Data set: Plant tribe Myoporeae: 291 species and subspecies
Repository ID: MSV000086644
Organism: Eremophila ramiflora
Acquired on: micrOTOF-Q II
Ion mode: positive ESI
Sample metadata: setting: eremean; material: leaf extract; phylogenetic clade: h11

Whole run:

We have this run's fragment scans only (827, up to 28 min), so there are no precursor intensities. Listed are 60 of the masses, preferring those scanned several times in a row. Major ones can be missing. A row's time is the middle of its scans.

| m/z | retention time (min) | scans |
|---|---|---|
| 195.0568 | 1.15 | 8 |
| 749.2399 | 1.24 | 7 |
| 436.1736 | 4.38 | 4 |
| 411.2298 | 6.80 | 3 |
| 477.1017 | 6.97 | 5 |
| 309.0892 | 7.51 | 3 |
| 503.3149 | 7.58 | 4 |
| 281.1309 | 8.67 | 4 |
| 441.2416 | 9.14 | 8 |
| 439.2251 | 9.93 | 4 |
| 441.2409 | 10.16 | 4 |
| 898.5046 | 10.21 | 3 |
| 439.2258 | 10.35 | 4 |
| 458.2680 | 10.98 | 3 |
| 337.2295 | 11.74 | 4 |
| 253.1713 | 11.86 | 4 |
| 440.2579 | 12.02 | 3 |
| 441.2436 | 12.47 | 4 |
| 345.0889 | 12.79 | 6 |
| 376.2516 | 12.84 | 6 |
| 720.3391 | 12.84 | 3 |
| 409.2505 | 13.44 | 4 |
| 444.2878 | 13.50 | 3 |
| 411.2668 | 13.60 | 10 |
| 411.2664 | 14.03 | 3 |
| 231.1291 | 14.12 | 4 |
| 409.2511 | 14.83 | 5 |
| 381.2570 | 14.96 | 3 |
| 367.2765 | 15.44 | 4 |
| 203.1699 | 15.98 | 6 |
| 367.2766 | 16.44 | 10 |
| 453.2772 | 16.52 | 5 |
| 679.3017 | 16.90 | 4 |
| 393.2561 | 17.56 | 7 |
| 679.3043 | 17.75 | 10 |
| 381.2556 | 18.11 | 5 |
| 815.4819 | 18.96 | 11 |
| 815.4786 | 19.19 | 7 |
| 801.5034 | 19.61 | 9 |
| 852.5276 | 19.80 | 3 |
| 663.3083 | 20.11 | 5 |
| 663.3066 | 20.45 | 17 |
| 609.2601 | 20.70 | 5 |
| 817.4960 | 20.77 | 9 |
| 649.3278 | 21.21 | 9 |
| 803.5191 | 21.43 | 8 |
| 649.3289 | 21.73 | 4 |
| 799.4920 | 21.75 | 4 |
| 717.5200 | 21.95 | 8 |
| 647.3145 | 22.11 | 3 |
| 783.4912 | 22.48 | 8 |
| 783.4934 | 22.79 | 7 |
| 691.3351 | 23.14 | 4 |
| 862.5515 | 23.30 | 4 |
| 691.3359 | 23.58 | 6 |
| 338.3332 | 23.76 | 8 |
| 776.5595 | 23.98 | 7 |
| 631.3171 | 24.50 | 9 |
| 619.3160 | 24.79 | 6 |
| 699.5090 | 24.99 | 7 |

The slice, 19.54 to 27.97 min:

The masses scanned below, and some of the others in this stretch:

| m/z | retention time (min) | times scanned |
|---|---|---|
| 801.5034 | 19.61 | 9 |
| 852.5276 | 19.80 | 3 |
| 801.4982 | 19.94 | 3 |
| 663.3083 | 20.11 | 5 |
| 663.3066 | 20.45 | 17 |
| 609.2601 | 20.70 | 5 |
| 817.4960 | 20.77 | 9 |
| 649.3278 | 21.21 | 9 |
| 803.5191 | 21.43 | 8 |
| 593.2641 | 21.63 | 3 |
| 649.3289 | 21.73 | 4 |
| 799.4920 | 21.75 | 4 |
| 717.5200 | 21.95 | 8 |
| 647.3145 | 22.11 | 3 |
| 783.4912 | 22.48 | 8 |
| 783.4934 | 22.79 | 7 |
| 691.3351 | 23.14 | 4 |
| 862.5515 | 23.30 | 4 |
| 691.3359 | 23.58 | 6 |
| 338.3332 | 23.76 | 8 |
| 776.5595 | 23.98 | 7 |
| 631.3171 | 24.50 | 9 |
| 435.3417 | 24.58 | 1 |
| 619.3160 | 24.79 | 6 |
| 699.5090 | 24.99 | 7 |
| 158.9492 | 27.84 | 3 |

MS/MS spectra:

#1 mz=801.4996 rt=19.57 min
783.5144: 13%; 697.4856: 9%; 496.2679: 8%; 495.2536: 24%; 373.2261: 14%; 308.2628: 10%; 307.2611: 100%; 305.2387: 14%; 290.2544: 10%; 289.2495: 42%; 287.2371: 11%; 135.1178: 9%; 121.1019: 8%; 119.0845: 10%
Best ion formula, uncertain: C42H73O14+.
Assigned peaks: 119.0845 C9H11+; 135.1178 C10H15+; 287.2371 C20H31O+; 289.2495 C20H33O+; 307.2611 C20H35O2+; 373.2261 C19H33O7+; 495.2536 C26H39O9+; 697.4856 C39H69O10+

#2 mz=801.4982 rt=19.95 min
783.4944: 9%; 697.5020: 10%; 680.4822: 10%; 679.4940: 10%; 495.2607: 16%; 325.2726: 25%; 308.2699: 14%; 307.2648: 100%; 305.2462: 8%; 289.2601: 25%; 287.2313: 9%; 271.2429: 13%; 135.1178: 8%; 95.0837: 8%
Best ion formula, uncertain: C42H73O14+.
Assigned peaks: 95.0837 C7H11+; 135.1178 C10H15+; 271.2429 C20H31+; 305.2462 C20H33O2+; 307.2648 C20H35O2+; 325.2726 C20H37O3+; 495.2607 C26H39O9+; 783.4944 C42H71O13+ (loss of H2O)

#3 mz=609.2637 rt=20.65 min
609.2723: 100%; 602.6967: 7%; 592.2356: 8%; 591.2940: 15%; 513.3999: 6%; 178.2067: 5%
Best ion formula, uncertain: C32H42NaO10+. This scan alone may not settle the call.

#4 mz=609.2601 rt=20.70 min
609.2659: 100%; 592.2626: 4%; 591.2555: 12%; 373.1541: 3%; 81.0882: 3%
Best ion formula, uncertain: C32H42NaO10+. This scan alone may not settle the call.
Assigned peaks: 591.2555 C32H40NaO9+ (loss of H2O); 609.2659 precursor

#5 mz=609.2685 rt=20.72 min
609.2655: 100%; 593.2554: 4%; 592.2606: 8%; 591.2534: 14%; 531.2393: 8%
Best ion formula, uncertain: C32H42NaO10+. This scan alone may not settle the call.
Assigned peaks: 591.2534 C32H40NaO9+ (loss of H2O); 609.2655 precursor

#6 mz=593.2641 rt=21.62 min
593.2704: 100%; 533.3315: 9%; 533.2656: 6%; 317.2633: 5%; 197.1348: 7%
Best ion formula, uncertain: C32H42NaO9+. This scan alone may not settle the call.

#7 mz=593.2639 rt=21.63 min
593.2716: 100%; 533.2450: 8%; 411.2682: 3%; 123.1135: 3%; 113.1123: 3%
Best ion formula, uncertain: C32H42NaO9+. This scan alone may not settle the call.
Assigned peaks: 533.2450 C30H38NaO7+ (loss of C2H4O2); 593.2716 precursor

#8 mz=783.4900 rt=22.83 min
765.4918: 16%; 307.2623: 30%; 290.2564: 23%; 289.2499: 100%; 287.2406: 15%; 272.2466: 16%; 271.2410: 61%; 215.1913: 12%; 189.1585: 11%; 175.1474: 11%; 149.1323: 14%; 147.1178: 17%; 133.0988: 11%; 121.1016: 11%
Best ion formula, uncertain: C42H71O13+.
Assigned peaks: 147.1178 C11H15+; 149.1323 C11H17+; 175.1474 C13H19+; 271.2410 C20H31+; 289.2499 C20H33O+; 307.2623 C20H35O2+

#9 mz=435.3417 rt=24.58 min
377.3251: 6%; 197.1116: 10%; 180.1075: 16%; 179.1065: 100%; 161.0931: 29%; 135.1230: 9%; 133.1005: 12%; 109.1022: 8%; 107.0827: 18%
Likely formula C27H46O4 ([M+H]+, ion C27H47O4+). This scan alone may not settle the call.
Candidates for C27H46O4 [M+H]+, with the chance of each: 3-O-palmitoylloliolide, CCCCCCCCCCCCCCCC(=O)OC1CC(C)(C)C2=CC(=O)OC2(C)C1: 0.42; none of these: 0.58
Assigned peaks: 109.1022 C8H13+; 133.1005 C10H13+; 179.1065 C11H15O2+

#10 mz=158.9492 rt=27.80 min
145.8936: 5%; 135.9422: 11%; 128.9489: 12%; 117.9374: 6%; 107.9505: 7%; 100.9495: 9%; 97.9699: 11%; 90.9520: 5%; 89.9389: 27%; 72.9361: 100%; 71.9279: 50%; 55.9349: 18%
Reads as inorganic or metal-containing ion.

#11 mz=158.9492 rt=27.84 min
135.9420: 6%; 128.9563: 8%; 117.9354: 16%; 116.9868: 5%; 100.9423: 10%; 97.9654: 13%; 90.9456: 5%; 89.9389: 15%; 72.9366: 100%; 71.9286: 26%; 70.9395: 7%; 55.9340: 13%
Reads as inorganic or metal-containing ion.

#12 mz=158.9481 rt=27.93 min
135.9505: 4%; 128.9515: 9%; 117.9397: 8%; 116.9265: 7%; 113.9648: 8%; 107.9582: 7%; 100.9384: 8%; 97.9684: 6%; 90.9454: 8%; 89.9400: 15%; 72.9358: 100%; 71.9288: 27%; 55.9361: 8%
Reads as inorganic or metal-containing ion.

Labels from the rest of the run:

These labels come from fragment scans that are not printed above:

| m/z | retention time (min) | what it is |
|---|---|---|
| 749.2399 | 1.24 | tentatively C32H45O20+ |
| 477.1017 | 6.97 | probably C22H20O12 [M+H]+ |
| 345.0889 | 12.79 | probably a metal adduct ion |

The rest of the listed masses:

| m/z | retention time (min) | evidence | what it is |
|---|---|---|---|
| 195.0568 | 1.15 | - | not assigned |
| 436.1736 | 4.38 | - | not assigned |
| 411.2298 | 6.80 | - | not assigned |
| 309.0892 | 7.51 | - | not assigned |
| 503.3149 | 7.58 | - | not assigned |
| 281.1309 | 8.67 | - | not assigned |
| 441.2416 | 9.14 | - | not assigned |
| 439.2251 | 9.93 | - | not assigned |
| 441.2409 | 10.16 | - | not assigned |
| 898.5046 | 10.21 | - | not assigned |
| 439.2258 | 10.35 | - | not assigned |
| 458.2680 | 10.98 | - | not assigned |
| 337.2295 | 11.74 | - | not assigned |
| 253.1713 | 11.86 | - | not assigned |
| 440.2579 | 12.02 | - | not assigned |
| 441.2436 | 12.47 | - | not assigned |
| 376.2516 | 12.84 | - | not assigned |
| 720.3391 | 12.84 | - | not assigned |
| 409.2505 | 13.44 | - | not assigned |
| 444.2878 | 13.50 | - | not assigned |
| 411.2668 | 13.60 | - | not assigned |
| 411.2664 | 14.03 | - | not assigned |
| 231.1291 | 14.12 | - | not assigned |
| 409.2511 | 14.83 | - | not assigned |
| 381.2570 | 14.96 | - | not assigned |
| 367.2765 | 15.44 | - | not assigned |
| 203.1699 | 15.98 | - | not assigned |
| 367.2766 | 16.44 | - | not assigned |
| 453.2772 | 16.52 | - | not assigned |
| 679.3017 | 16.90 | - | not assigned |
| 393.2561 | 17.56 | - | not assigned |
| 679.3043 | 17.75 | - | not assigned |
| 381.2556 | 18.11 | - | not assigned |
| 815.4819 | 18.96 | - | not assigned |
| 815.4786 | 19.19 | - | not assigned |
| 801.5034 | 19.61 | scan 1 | tentatively C42H73O14+ |
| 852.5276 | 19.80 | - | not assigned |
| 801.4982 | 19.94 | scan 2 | tentatively C42H73O14+ |
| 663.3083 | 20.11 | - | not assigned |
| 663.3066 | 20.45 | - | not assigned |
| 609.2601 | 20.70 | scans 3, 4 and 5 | tentatively C32H42NaO10+ |
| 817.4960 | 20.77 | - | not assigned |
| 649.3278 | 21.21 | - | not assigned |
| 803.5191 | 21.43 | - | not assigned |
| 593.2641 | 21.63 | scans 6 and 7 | tentatively C32H42NaO9+ |
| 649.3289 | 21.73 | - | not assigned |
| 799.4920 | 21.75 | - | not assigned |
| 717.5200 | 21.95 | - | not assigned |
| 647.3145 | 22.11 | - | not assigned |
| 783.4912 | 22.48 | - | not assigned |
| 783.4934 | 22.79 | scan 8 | tentatively C42H71O13+ |
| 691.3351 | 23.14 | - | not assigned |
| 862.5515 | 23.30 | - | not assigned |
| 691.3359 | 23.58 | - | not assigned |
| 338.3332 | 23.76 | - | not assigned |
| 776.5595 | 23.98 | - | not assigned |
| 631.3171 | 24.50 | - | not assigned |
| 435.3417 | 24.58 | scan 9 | probably C27H46O4 [M+H]+ |
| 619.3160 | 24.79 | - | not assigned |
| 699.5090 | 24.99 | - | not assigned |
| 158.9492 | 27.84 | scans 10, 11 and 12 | probably an inorganic or metal-containing ion |